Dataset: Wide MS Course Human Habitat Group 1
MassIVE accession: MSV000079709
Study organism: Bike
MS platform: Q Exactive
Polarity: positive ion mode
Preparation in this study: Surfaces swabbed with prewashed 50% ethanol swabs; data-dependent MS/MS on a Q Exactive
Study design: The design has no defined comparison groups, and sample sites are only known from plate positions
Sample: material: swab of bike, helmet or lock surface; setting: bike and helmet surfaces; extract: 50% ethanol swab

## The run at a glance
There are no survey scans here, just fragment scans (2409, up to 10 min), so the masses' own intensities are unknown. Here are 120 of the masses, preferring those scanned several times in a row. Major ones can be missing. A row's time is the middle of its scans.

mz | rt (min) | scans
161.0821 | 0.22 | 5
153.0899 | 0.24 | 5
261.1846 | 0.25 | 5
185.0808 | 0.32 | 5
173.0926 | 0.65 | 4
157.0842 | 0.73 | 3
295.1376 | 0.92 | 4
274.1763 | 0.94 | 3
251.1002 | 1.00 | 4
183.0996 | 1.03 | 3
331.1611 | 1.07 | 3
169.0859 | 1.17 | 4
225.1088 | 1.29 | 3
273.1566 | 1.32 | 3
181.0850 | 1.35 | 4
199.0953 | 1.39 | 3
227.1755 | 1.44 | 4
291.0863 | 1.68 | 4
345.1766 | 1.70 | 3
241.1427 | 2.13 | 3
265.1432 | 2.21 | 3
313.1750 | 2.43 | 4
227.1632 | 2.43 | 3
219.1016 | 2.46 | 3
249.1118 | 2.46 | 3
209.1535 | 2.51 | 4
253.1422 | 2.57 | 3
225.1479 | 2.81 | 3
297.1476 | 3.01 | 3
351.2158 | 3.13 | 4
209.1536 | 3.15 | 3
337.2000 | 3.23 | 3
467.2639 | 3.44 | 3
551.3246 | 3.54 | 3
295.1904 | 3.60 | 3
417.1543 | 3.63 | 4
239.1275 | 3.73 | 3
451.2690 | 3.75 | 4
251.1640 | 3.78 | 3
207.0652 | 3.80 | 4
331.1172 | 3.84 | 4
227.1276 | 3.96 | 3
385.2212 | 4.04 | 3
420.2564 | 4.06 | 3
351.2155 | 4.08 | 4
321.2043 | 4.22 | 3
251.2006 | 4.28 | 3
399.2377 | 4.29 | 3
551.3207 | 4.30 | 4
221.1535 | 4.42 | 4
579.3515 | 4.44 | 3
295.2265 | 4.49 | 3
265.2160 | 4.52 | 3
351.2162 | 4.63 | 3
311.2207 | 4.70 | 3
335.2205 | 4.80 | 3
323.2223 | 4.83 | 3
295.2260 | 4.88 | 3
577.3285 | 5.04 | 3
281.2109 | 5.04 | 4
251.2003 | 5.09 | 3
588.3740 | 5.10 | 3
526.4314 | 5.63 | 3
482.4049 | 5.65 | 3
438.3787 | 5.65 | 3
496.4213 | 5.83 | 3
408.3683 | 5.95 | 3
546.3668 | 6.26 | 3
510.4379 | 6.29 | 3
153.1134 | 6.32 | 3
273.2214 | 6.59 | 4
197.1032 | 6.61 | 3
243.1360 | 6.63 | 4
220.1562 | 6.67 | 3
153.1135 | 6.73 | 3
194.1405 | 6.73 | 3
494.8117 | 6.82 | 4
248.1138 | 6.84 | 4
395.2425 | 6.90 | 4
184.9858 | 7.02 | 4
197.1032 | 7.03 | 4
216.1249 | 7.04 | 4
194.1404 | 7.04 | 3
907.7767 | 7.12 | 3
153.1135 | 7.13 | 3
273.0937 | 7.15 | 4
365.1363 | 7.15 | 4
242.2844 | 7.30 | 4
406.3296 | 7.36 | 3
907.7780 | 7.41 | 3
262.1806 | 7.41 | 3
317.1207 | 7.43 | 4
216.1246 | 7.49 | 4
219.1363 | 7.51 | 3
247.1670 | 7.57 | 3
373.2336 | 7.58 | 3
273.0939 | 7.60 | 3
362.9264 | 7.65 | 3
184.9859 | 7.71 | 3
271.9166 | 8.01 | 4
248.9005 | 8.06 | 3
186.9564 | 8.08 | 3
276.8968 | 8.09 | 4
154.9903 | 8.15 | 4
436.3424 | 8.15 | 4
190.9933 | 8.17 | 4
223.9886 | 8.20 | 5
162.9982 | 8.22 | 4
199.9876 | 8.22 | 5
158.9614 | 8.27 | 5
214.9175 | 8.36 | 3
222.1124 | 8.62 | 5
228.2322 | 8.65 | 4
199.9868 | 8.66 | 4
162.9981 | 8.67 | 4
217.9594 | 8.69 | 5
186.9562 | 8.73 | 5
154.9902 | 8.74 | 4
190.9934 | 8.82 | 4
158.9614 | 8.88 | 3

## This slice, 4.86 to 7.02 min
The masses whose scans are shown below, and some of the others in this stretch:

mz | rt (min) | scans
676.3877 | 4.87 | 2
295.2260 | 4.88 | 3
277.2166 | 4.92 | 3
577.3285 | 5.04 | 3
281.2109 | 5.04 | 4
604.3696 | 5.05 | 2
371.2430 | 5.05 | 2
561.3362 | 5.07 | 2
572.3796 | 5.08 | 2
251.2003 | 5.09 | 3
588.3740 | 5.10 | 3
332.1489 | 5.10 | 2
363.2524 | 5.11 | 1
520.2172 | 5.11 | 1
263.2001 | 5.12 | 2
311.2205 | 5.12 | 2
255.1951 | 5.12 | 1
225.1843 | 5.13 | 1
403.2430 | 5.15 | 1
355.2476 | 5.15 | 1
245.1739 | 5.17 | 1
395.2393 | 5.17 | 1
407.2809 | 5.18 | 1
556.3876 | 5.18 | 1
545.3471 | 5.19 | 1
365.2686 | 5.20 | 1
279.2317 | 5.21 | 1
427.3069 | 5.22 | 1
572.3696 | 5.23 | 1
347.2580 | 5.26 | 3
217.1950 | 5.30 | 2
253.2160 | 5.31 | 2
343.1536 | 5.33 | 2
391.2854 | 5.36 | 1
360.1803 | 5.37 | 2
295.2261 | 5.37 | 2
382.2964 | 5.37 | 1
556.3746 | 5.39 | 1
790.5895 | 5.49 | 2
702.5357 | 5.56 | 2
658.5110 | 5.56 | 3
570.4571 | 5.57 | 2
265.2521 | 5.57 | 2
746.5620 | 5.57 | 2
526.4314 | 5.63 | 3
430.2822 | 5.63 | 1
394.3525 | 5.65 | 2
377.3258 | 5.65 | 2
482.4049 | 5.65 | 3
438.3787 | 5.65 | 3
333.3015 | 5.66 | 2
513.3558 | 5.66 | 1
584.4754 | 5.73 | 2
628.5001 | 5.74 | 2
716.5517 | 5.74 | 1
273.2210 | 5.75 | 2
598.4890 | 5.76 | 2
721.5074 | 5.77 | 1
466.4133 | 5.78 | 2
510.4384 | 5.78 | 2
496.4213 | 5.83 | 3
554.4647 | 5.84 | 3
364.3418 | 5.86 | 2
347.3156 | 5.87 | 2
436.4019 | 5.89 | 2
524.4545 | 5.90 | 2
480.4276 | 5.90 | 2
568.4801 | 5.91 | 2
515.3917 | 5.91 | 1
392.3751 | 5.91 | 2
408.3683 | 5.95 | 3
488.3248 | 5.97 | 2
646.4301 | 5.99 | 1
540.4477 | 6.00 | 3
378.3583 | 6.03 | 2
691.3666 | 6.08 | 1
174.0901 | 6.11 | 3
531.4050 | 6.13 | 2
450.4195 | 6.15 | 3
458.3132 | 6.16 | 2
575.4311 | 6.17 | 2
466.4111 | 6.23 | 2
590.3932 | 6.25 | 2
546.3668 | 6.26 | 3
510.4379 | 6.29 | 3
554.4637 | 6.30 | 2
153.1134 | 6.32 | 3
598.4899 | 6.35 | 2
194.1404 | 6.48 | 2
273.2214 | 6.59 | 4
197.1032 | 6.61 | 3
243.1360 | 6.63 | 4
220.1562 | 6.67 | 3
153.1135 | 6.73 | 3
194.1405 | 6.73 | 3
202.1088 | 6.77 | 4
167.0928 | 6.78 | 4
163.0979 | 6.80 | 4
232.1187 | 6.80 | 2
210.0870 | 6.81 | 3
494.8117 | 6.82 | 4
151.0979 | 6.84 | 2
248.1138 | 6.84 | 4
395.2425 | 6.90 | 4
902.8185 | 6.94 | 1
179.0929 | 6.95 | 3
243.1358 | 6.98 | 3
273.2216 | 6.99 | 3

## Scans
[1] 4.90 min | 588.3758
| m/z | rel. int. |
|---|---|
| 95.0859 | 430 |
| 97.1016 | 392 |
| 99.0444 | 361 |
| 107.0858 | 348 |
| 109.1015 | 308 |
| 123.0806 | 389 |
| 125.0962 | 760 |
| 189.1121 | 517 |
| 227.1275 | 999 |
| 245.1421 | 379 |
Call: Tentative composition C30H54NO10+. The call may need more than this one scan. Confidence 0.65.
Assigned peaks:
  95.0859 = C7H11+
  97.1016 = C7H13+
  99.0444 = C5H7O2+
  107.0858 = C8H11+
  109.1015 = C8H13+
  189.1121 = C9H17O4+
  227.1275 = C12H19O4+
  245.1421 = C15H19NO2+•

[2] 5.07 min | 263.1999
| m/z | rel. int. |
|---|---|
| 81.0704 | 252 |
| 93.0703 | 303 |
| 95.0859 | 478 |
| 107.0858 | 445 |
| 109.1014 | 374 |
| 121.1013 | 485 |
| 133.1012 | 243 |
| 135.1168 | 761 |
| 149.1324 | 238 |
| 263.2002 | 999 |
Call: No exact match. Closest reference: FA 18:3;O ([M+H-H2O]+ 277.2162), shifted by -14.0157 (-CH2). That gives C17H27O2+. The link is tentative.
Assigned peaks:
  81.0704 = C6H9+
  93.0703 = C7H9+
  95.0859 = C7H11+
  107.0858 = C8H11+
  109.1014 = C8H13+
  133.1012 = C10H13+
  135.1168 = C10H15+
  149.1324 = C11H17+
  263.2002 = precursor

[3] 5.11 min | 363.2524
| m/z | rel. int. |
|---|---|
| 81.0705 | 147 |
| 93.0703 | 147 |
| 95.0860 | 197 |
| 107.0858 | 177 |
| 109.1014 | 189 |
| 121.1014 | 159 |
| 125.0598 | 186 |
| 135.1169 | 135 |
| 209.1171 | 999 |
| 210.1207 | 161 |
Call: The ion is C22H35O4+. Confidence 0.99.
Assigned peaks:
  81.0705 = C6H9+
  93.0703 = C7H9+
  95.0860 = C7H11+
  107.0858 = C8H11+
  109.1014 = C8H13+
  125.0598 = C7H9O2+
  135.1169 = C10H15+
  209.1171 = C12H17O3+

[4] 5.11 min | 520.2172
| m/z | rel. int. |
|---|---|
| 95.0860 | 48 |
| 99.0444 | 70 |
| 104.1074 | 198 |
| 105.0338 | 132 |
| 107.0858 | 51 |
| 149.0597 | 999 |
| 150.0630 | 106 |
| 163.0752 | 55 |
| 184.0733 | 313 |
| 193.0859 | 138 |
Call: Formula candidates: C26H34NO10+ 0.88. Assuming C26H34NO10+: fragments: 193.0859 C11H13O3+, 163.0752 C10H11O2+, 149.0597 C9H9O2+, 107.0858 C8H11+, 105.0338 C7H5O+, 99.0444 C5H7O2+, 95.0860 C7H11+.

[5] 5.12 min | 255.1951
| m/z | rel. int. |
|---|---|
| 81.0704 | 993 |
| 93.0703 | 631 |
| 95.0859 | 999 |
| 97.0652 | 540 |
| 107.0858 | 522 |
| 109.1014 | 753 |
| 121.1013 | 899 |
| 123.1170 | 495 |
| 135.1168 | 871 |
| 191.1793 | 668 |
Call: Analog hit: Brassylic acid | O=C(O)CCCCCCCCCCCC(=O)O | [M+H-H2O]+ | delta +28.0313 | +C2H4. Ion formula C15H27O3+. Suggests C2H4 more (chain two carbons longer, or two methyls). Treat the relationship as a lead only.
Assigned peaks:
  81.0704 = C6H9+
  93.0703 = C7H9+
  95.0859 = C7H11+
  97.0652 = C6H9O+
  107.0858 = C8H11+
  109.1014 = C8H13+
  123.1170 = C9H15+
  135.1168 = C10H15+
  191.1793 = C14H23+

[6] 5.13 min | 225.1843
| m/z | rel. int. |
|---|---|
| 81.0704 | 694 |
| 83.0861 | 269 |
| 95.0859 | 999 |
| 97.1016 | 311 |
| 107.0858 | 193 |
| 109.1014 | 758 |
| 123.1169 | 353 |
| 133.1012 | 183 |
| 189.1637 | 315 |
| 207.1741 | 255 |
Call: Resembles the [M+H]+ spectrum of FA 20:2 (m/z 309.2788); the precursor differs by -C6H12. Likely C14H24O2, observed as [M+H]+. Most simply C6H12 fewer (shorter chain), position undetermined. The link is tentative.
Assigned peaks:
  81.0704 = C6H9+
  83.0861 = C6H11+
  95.0859 = C7H11+
  97.1016 = C7H13+
  107.0858 = C8H11+
  109.1014 = C8H13+
  123.1169 = C9H15+
  189.1637 = C14H21+
  207.1741 = C14H23O+

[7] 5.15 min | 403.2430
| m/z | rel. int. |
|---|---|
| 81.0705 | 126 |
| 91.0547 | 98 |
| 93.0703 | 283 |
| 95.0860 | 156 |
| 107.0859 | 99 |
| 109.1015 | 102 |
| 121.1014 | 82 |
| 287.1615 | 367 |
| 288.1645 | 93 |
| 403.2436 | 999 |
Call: By mass alone: 109.1015 C8H13+, 107.0859 C8H11+, 95.0860 C7H11+, 93.0703 C7H9+, 91.0547 C7H7+, 81.0705 C6H9+. Formula candidates: C19H35N2O7+ 0.40.

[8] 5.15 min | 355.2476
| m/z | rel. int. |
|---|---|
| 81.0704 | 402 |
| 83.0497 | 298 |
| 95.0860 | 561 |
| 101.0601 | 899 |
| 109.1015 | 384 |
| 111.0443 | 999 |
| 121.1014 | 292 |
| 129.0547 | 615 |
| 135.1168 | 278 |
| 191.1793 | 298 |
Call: The ion is C20H35O5+. Confidence 1.00.
Assigned peaks:
  81.0704 = C6H9+
  83.0497 = C5H7O+
  95.0860 = C7H11+
  101.0601 = C5H9O2+
  109.1015 = C8H13+
  111.0443 = C6H7O2+
  129.0547 = C6H9O3+
  135.1168 = C10H15+
  191.1793 = C14H23+

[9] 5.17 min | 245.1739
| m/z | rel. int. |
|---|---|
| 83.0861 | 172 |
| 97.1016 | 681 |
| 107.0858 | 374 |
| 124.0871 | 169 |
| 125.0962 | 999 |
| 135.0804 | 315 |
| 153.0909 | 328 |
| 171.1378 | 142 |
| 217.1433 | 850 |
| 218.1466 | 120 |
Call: [M+H]+, C13H24O4, CCOC(=O)CCCCCCCC(=O)OCC, Diethyl azelate [level 2]. Compound class: Fatty Acyls.
Assigned peaks:
  83.0861 = C6H11+
  97.1016 = C7H13+
  107.0858 = C8H11+
  171.1378 = C10H19O2+
  217.1433 = C11H21O4+

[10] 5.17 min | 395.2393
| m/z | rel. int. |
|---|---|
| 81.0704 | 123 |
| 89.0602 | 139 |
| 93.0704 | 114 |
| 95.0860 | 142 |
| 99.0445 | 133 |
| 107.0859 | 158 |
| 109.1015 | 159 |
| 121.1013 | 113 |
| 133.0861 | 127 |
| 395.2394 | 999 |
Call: Likely formula C20H36O6 ([M+Na]+, ion C20H36NaO6+). Confidence 0.75.
Assigned peaks:
  81.0704 = C6H9+
  89.0602 = C4H9O2+
  93.0704 = C7H9+
  95.0860 = C7H11+
  99.0445 = C5H7O2+
  107.0859 = C8H11+
  109.1015 = C8H13+
  133.0861 = C6H13O3+
  395.2394 = precursor

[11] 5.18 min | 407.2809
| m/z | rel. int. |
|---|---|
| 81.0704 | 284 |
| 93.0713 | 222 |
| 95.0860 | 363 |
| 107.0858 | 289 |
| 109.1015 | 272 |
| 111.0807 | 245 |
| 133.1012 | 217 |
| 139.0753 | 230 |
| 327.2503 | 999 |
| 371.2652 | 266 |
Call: Likely formula C24H38O5 ([M+H]+, ion C24H39O5+). Confidence 0.82.
Assigned peaks:
  81.0704 = C6H9+
  95.0860 = C7H11+
  107.0858 = C8H11+
  109.1015 = C8H13+
  111.0807 = C7H11O+
  133.1012 = C10H13+
  139.0753 = C8H11O2+

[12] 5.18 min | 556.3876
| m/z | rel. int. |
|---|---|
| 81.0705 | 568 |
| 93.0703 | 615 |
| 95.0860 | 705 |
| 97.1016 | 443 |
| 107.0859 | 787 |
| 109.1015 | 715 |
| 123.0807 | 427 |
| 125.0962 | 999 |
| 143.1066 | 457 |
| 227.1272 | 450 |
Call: By mass alone: 143.1066 C8H15O2+, 109.1015 C8H13+, 107.0859 C8H11+, 97.1016 C7H13+, 95.0860 C7H11+, 93.0703 C7H9+, 81.0705 C6H9+.

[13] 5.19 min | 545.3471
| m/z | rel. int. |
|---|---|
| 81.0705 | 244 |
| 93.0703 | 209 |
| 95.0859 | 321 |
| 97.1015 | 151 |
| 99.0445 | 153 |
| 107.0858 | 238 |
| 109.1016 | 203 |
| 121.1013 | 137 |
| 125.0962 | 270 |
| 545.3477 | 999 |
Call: Tentative composition C32H49O7+. Confidence 0.81.
Assigned peaks:
  81.0705 = C6H9+
  93.0703 = C7H9+
  95.0859 = C7H11+
  97.1015 = C7H13+
  99.0445 = C5H7O2+
  107.0858 = C8H11+
  109.1016 = C8H13+
  545.3477 = precursor

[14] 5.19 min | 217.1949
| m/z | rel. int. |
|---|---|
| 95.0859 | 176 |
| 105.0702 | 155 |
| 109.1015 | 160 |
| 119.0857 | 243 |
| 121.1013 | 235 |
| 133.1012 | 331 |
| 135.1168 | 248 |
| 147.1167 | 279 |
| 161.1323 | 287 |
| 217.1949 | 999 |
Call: The ion is C16H25+. Confidence 1.00.
Assigned peaks:
  95.0859 = C7H11+
  105.0702 = C8H9+
  109.1015 = C8H13+
  119.0857 = C9H11+
  133.1012 = C10H13+
  135.1168 = C10H15+
  147.1167 = C11H15+
  161.1323 = C12H17+
  217.1949 = precursor

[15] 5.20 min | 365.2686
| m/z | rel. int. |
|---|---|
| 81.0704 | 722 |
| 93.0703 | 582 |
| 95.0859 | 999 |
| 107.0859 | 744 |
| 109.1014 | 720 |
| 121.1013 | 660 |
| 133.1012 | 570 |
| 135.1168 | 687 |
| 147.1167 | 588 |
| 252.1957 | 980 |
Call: Likely formula C22H36O4 ([M+H]+, ion C22H37O4+). Confidence 0.86.
Assigned peaks:
  81.0704 = C6H9+
  93.0703 = C7H9+
  95.0859 = C7H11+
  107.0859 = C8H11+
  109.1014 = C8H13+
  133.1012 = C10H13+
  135.1168 = C10H15+
  147.1167 = C11H15+

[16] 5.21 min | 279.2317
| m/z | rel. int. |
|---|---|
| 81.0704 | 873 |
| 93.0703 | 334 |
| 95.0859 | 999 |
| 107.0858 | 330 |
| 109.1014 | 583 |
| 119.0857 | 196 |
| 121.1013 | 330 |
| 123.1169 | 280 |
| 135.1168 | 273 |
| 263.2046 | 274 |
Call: The ion is C18H31O2+. Confidence 1.00. Class: Fatty Acyls.
Assigned peaks:
  81.0704 = C6H9+
  93.0703 = C7H9+
  95.0859 = C7H11+
  107.0858 = C8H11+
  109.1014 = C8H13+
  119.0857 = C9H11+
  123.1169 = C9H15+
  135.1168 = C10H15+

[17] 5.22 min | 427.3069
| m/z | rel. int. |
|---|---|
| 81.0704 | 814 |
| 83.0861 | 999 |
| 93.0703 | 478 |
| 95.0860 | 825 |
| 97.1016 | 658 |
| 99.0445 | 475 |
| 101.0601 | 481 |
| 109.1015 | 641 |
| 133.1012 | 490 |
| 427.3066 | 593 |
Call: Tentative composition C24H43O6+. Confidence 0.79.
Assigned peaks:
  81.0704 = C6H9+
  83.0861 = C6H11+
  93.0703 = C7H9+
  95.0860 = C7H11+
  97.1016 = C7H13+
  99.0445 = C5H7O2+
  101.0601 = C5H9O2+
  109.1015 = C8H13+
  133.1012 = C10H13+
  427.3066 = precursor
Ranked candidates for C24H42O6 [M+H]+:
  0.10 12-(5-carboxypentanoyloxy)octadec-9-enoic acid, CCCCCCC(CC=CCCCCCCCC(=O)O)OC(=O)CCCCC(=O)O
  0.90 other

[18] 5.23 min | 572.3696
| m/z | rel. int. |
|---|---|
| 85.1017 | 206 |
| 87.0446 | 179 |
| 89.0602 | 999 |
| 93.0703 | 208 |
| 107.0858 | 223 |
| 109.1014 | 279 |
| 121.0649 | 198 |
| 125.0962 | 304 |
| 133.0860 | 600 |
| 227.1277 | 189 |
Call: By mass alone: 133.0860 C6H13O3+, 121.0649 C8H9O+, 109.1014 C8H13+, 107.0858 C8H11+, 93.0703 C7H9+, 89.0602 C4H9O2+, 87.0446 C4H7O2+, 85.1017 C6H13+. Formula candidates: C30H55NO7P+ 0.27.

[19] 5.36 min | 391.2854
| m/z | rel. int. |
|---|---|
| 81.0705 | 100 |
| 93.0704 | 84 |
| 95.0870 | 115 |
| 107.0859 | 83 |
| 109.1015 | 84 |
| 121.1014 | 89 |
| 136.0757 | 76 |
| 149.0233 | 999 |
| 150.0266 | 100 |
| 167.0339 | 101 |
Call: Tentative composition C24H39O4+. A better scan would help confirm this. Confidence 0.80.
Assigned peaks:
  81.0705 = C6H9+
  93.0704 = C7H9+
  107.0859 = C8H11+
  109.1015 = C8H13+
  149.0233 = C8H5O3+
  167.0339 = C8H7O4+

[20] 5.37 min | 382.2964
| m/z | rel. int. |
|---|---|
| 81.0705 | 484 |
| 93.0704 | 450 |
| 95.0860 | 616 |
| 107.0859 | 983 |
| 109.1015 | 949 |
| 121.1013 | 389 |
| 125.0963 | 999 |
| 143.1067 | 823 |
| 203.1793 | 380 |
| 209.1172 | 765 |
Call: Tentative composition C22H40NO4+. Confidence 0.76.
Assigned peaks:
  81.0705 = C6H9+
  93.0704 = C7H9+
  95.0860 = C7H11+
  107.0859 = C8H11+
  109.1015 = C8H13+
  143.1067 = C8H15O2+
  203.1793 = C15H23+
  209.1172 = C12H17O3+

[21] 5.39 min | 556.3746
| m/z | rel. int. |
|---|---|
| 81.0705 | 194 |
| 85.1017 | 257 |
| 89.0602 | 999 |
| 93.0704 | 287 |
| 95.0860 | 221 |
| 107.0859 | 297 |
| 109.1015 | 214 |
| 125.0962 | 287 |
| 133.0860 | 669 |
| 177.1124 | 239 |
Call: By mass alone: 133.0860 C6H13O3+, 109.1015 C8H13+, 107.0859 C8H11+, 95.0860 C7H11+, 93.0704 C7H9+, 89.0602 C4H9O2+, 85.1017 C6H13+, 81.0705 C6H9+.

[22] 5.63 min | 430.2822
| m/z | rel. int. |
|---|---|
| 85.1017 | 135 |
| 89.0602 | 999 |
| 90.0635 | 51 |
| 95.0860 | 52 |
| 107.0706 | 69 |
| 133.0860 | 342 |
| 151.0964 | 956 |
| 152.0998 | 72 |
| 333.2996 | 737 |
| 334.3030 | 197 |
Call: [M+NH4]+ of C19H40O7S; probably 2-[2-(2-tridecoxyethoxy)ethoxy]ethyl hydrogen sulfate, CCCCCCCCCCCCCOCCOCCOCCOS(=O)(=O)O or a near isomer. Confidence 0.71. Class: Organic sulfuric acids and derivatives.
Assigned peaks:
  85.1017 = C6H13+
  89.0602 = C4H9O2+
  95.0860 = C7H11+
  107.0706 = C4H11O3+
  133.0860 = C6H13O3+
  151.0964 = C6H15O4+
  333.2996 = C19H41O4+

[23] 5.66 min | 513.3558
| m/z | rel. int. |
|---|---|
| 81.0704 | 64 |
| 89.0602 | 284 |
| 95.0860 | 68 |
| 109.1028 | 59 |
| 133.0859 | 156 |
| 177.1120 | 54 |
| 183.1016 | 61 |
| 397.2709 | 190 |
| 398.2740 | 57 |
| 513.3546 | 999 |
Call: By mass alone: 133.0859 C6H13O3+, 95.0860 C7H11+, 89.0602 C4H9O2+, 81.0704 C6H9+.

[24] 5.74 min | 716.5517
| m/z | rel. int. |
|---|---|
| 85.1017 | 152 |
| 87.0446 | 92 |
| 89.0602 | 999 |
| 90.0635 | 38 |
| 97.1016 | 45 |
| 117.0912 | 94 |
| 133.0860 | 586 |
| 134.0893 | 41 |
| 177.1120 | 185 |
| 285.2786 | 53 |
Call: [M+NH4]+ of C36H74O12; a weak lead is CCCCCCCCCCCCCCOCCOCCOCCOCCOCCOCCOCCOCCOCCOCCOCCO or something close to it. Confidence 0.69. Class: Organooxygen compounds.
Assigned peaks:
  85.1017 = C6H13+
  87.0446 = C4H7O2+
  89.0602 = C4H9O2+
  97.1016 = C7H13+
  117.0912 = C6H13O2+
  133.0860 = C6H13O3+
  177.1120 = C8H17O4+
  285.2786 = C18H37O2+

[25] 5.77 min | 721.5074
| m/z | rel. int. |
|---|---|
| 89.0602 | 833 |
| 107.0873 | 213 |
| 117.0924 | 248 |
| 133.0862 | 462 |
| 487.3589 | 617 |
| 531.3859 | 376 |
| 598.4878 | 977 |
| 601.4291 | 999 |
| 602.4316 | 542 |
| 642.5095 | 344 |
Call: Appears at about the same time as scan 24, and together they fit one molecule, C36H74O12, as [M+NH4]+ there and [M+Na]+ here. The ion is then C36H74NaO12+.

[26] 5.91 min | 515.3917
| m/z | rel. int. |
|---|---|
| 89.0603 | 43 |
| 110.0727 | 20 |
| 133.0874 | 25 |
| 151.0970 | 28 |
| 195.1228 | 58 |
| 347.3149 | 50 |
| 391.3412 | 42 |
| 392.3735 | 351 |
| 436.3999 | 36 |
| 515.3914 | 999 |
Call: The ion is C27H56NaO7+. This ion alone may not settle the call.

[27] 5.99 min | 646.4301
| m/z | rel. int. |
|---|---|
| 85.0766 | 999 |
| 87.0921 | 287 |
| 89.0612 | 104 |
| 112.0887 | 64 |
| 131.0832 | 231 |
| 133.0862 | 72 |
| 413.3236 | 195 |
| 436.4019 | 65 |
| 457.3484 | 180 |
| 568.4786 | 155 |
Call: By mass alone: 133.0862 C6H13O3+, 87.0921 C4H11N2+, 85.0766 C4H9N2+.

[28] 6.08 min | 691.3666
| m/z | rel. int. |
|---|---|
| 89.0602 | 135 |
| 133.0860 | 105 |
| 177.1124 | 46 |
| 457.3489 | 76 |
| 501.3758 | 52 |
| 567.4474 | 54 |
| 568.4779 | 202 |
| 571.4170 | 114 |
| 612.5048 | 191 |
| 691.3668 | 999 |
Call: By mass alone: 133.0860 C6H13O3+, 89.0602 C4H9O2+.

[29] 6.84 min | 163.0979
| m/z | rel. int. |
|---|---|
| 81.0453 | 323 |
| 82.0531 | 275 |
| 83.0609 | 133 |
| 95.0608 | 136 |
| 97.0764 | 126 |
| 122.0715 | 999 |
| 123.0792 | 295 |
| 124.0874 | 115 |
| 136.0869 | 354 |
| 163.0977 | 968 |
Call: The ion is C8H11N4+. Confidence 1.00.
Assigned peaks:
  81.0453 = C4H5N2+
  83.0609 = C4H7N2+
  95.0608 = C5H7N2+
  97.0764 = C5H9N2+
  122.0715 = C6H8N3+
  124.0874 = C6H10N3+
  136.0869 = C7H10N3+
  163.0977 = precursor

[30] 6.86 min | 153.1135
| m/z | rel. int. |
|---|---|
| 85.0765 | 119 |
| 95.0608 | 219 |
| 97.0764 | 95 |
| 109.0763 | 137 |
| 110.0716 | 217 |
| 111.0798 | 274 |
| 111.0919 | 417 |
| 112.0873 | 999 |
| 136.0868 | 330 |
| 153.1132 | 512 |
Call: The ion is C7H13N4+. Confidence 1.00.
Assigned peaks:
  85.0765 = C4H9N2+
  95.0608 = C5H7N2+
  97.0764 = C5H9N2+
  109.0763 = C6H9N2+
  110.0716 = C5H8N3+
  111.0919 = C6H11N2+
  112.0873 = C5H10N3+
  136.0868 = C7H10N3+
  153.1132 = precursor

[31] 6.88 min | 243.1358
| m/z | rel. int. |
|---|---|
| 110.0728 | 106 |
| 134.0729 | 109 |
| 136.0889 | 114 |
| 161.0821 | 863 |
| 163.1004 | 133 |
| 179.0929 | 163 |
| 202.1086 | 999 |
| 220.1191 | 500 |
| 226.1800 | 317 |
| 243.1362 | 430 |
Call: The ion is C12H15N6+. This ion alone may not settle the call. Confidence 0.94.
Assigned peaks:
  161.0821 = C8H9N4+
  202.1086 = C10H12N5+
  243.1362 = precursor

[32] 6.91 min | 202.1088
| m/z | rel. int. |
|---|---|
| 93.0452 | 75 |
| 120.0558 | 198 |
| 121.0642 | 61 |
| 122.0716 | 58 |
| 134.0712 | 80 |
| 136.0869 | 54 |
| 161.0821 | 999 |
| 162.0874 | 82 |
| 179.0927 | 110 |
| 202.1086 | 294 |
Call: The ion is C10H12N5+. Confidence 0.99.
Assigned peaks:
  93.0452 = C5H5N2+
  120.0558 = C6H6N3+
  122.0716 = C6H8N3+
  134.0712 = C7H8N3+
  136.0869 = C7H10N3+
  161.0821 = C8H9N4+
  202.1086 = precursor

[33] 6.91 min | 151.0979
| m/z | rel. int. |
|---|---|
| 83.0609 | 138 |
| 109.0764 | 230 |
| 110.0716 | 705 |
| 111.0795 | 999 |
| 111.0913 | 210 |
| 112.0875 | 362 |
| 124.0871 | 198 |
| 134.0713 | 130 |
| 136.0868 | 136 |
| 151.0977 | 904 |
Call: The ion is C7H11N4+. May be an in-source fragment. Confidence 0.99.
Assigned peaks:
  83.0609 = C4H7N2+
  109.0764 = C6H9N2+
  110.0716 = C5H8N3+
  111.0913 = C6H11N2+
  112.0875 = C5H10N3+
  124.0871 = C6H10N3+
  134.0713 = C7H8N3+
  151.0977 = precursor

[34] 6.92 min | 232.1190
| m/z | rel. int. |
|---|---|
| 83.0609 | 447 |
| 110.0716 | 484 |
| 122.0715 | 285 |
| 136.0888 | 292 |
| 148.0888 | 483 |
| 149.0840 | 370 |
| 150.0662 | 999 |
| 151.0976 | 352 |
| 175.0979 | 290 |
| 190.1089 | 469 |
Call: Tentative composition C11H14N5O+. This ion alone may not settle the call. Confidence 0.88.
Assigned peaks:
  83.0609 = C4H7N2+
  110.0716 = C5H8N3+
  122.0715 = C6H8N3+
  149.0840 = C9H11NO+•
  150.0662 = C7H8N3O+
  151.0976 = C7H11N4+
  175.0979 = C9H11N4+
  190.1089 = C9H12N5+

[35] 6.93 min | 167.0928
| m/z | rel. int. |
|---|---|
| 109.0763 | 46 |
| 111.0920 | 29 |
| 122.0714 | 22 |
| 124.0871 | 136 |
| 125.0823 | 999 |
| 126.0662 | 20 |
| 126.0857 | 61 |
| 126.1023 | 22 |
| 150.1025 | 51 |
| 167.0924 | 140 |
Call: Likely formula C7H10N4O ([M+H]+, ion C7H11N4O+). Confidence 0.95. Class: Organonitrogen compounds.
Assigned peaks:
  109.0763 = C6H9N2+
  124.0871 = C6H10N3+
  125.0823 = C5H9N4+
  167.0924 = precursor
Ranked candidates for C7H10N4O [M+H]+:
  0.06 CC(=O)Nc1nc(C)nc(C)n1 (in silico)
  0.05 CC(=O)Nc1nnc(C)c(C)n1 (in silico)
  0.04 N-[6-(methylamino)pyrimidin-4-yl]acetamide, CNc1cc(NC(C)=O)ncn1
  0.85 other

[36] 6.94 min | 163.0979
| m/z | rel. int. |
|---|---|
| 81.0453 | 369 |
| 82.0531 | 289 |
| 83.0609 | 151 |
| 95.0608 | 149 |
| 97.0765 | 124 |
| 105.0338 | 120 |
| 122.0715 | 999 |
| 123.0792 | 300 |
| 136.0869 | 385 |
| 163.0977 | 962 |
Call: The ion is C8H11N4+. Confidence 1.00.
Assigned peaks:
  81.0453 = C4H5N2+
  83.0609 = C4H7N2+
  95.0608 = C5H7N2+
  97.0765 = C5H9N2+
  122.0715 = C6H8N3+
  136.0869 = C7H10N3+
  163.0977 = precursor

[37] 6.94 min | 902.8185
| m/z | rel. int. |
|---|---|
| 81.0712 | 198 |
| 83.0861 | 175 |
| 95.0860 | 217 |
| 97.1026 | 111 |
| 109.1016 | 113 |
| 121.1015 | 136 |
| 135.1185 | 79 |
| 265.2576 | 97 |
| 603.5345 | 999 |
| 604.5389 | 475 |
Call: triacylglycerol; TG 54:3; C57H104O6; [M+NH4]+.
Assigned peaks:
  83.0861 = C6H11+
  95.0860 = C7H11+
  109.1016 = C8H13+
  603.5345 = C39H71O4+

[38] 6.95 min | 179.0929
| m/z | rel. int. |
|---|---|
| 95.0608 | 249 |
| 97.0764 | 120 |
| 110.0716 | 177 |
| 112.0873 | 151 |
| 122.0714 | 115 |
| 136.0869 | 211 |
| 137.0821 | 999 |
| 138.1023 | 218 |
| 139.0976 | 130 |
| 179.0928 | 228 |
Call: The ion is C8H11N4O+. Confidence 0.96.
Assigned peaks:
  95.0608 = C5H7N2+
  97.0764 = C5H9N2+
  110.0716 = C5H8N3+
  112.0873 = C5H10N3+
  122.0714 = C6H8N3+
  136.0869 = C7H10N3+
  137.0821 = C6H9N4+
  179.0928 = precursor

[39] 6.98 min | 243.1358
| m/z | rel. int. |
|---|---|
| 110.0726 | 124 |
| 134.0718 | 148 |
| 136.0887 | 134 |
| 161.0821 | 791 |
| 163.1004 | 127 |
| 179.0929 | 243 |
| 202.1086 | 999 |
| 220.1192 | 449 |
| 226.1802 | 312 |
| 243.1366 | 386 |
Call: The ion is C12H15N6+. This ion alone may not settle the call. Confidence 0.96.
Assigned peaks:
  134.0718 = C7H8N3+
  161.0821 = C8H9N4+
  202.1086 = C10H12N5+
  243.1366 = precursor

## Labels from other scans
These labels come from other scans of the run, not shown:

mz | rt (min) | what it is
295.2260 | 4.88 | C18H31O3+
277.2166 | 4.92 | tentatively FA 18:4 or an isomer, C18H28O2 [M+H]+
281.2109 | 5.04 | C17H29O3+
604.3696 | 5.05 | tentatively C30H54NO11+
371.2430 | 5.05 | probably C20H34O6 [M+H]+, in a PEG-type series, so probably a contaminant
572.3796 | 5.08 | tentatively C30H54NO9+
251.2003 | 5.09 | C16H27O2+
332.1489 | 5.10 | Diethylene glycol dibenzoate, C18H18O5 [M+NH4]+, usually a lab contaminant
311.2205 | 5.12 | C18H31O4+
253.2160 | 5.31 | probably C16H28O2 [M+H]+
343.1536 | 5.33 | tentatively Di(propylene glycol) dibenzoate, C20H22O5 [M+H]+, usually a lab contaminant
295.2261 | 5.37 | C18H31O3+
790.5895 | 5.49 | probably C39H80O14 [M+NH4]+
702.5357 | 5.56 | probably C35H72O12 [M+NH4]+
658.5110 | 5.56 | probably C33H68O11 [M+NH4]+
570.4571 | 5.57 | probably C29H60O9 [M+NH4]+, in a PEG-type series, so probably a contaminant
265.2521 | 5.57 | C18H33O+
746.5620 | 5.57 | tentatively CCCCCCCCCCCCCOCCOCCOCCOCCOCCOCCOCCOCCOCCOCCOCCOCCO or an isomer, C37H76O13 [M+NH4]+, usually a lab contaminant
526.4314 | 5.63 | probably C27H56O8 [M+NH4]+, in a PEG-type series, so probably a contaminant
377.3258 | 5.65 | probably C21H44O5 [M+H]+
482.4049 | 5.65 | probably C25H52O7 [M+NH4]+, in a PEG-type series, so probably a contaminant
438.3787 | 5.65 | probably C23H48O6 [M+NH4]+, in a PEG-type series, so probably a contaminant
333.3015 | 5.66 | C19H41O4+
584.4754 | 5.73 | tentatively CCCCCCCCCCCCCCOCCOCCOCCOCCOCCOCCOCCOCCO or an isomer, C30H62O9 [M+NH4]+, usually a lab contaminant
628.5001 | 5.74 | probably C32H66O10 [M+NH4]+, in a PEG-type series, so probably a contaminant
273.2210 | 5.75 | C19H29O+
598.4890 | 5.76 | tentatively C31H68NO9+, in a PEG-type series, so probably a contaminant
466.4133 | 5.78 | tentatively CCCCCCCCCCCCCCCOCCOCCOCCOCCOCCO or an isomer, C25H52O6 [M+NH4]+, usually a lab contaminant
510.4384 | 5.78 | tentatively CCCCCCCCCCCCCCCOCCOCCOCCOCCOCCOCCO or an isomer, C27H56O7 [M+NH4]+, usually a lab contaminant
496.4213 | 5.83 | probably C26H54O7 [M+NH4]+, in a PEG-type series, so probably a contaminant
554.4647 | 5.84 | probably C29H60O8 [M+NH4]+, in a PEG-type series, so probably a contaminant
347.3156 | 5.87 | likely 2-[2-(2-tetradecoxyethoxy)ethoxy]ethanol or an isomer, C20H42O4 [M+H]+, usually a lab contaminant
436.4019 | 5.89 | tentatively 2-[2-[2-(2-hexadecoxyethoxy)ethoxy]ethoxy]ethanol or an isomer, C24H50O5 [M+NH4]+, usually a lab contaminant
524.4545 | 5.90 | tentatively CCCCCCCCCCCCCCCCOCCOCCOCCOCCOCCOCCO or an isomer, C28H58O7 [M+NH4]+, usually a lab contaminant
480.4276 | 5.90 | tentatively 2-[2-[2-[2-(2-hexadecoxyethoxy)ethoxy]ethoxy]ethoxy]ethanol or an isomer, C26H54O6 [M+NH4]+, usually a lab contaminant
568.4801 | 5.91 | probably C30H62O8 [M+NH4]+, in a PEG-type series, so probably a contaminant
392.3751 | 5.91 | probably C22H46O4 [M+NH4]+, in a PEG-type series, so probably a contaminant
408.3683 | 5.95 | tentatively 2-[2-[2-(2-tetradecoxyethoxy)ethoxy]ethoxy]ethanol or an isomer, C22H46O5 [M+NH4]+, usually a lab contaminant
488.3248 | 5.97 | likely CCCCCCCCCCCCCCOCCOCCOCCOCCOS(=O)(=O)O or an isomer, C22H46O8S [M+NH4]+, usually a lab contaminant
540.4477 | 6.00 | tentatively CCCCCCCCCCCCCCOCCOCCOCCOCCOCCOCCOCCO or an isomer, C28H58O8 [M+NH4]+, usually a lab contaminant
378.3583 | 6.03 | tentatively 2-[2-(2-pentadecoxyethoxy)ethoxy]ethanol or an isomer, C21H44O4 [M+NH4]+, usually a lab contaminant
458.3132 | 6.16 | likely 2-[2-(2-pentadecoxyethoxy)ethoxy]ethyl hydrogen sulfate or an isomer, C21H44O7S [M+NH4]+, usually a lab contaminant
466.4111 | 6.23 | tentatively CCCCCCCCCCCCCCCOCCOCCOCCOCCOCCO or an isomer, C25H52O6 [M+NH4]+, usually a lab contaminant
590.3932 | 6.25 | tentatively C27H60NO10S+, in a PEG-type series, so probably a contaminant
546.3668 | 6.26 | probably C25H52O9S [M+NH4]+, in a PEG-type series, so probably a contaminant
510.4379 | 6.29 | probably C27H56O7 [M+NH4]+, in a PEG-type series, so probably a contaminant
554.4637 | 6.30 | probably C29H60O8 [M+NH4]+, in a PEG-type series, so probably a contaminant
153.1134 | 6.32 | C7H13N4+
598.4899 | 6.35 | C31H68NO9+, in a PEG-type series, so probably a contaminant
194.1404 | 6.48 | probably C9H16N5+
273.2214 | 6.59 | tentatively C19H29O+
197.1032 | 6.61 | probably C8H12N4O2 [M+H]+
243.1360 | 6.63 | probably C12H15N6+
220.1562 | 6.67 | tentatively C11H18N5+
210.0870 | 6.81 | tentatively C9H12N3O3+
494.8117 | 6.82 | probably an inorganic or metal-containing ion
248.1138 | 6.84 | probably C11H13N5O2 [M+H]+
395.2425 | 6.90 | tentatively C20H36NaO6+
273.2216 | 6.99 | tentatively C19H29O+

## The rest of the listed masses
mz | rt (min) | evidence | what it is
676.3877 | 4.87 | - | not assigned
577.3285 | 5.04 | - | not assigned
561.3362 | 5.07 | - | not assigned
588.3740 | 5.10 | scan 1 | tentatively C30H54NO10+
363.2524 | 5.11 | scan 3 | C22H35O4+
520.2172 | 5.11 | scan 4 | not assigned
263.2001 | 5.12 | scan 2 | C17H27O2+
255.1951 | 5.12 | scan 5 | C15H27O3+
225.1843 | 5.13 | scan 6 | probably C14H24O2 [M+H]+
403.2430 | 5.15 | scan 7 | not assigned
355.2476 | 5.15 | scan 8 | C20H35O5+
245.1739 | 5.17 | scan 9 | putatively Diethyl azelate, C13H24O4 [M+H]+, usually a lab contaminant
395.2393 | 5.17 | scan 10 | probably C20H36O6 [M+Na]+
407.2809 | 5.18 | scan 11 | probably C24H38O5 [M+H]+
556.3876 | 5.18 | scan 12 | not assigned
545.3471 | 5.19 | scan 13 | tentatively C32H49O7+
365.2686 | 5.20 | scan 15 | probably C22H36O4 [M+H]+
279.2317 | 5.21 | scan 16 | C18H31O2+
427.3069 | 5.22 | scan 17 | tentatively C24H43O6+
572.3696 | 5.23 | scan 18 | not assigned
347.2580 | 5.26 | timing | probably [M+H-H2O]+ of the molecule that gives 365.2686 (C22H36O4)
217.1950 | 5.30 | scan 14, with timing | probably [M+H-2H2O]+ of the molecule that gives 253.2160 (C16H28O2)
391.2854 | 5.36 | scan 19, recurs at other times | tentatively C24H39O4+ (perhaps background, or a peak's tail)
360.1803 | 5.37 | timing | probably [M+NH4]+ of the molecule that gives 343.1536 (tentatively Di(propylene glycol) dibenzoate), usually a lab contaminant
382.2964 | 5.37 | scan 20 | tentatively C22H40NO4+
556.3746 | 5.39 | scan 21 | not assigned
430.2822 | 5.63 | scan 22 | likely 2-[2-(2-tridecoxyethoxy)ethoxy]ethyl hydrogen sulfate or an isomer, C19H40O7S [M+NH4]+, usually a lab contaminant
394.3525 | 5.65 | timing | probably [M+NH4]+ of the molecule that gives 377.3258 (C21H44O5)
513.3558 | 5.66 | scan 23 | not assigned
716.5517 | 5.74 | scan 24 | tentatively CCCCCCCCCCCCCCOCCOCCOCCOCCOCCOCCOCCOCCOCCOCCOCCO or an isomer, C36H74O12 [M+NH4]+, usually a lab contaminant
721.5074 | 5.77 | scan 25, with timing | probably [M+Na]+ of the molecule that gives 716.5517 (C36H74O12), usually a lab contaminant
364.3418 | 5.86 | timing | probably [M+NH4]+ of the molecule that gives 347.3156 (likely 2-[2-(2-tetradecoxyethoxy)ethoxy]ethanol or an isomer), usually a lab contaminant
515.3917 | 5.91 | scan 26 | probably C27H56NaO7+
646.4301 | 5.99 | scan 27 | not assigned
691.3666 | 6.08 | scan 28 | not assigned
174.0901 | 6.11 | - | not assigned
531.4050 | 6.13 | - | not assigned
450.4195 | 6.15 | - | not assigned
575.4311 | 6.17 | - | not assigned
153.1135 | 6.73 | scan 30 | C7H13N4+
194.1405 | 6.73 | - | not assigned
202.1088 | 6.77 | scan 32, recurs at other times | C10H12N5+ (perhaps background, or a peak's tail)
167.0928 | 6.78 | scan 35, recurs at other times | probably C7H10N4O [M+H]+ (perhaps background, or a peak's tail)
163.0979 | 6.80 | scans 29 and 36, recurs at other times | C8H11N4+ (perhaps background, or a peak's tail)
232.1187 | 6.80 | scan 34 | tentatively C11H14N5O+
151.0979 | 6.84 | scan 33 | C7H11N4+
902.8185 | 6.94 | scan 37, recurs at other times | TG 54:3, C57H104O6 [M+NH4]+ (perhaps background, or a peak's tail)
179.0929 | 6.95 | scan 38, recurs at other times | C8H11N4O+ (perhaps background, or a peak's tail)
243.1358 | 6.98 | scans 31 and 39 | probably C12H15N6+

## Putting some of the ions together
- At 5.20 min, 2 masses probably come from one molecule, C22H36O4: 365.2686 [M+H]+ and 347.2580 [M+H-H2O]+.
- At 5.31 min, 2 masses probably come from one molecule, C16H28O2: 253.2160 [M+H]+ and 217.1950 [M+H-2H2O]+.
- At 5.33 min, 2 masses probably come from one molecule, tentatively Di(propylene glycol) dibenzoate (C20H22O5), usually a lab contaminant: 343.1536 [M+H]+ and 360.1803 [M+NH4]+.
- At 5.65 min, 2 masses probably come from one molecule, C21H44O5: 377.3258 [M+H]+ and 394.3525 [M+NH4]+.
- At 5.74 min, 2 masses probably come from one molecule, tentatively CCCCCCCCCCCCCCOCCOCCOCCOCCOCCOCCOCCOCCOCCOCCOCCO or an isomer (C36H74O12), usually a lab contaminant: 716.5517 [M+NH4]+ and 721.5074 [M+Na]+.
- At 5.87 min, 2 masses probably come from one molecule, likely 2-[2-(2-tetradecoxyethoxy)ethoxy]ethanol or an isomer (C20H42O4), usually a lab contaminant: 347.3156 [M+H]+ and 364.3418 [M+NH4]+.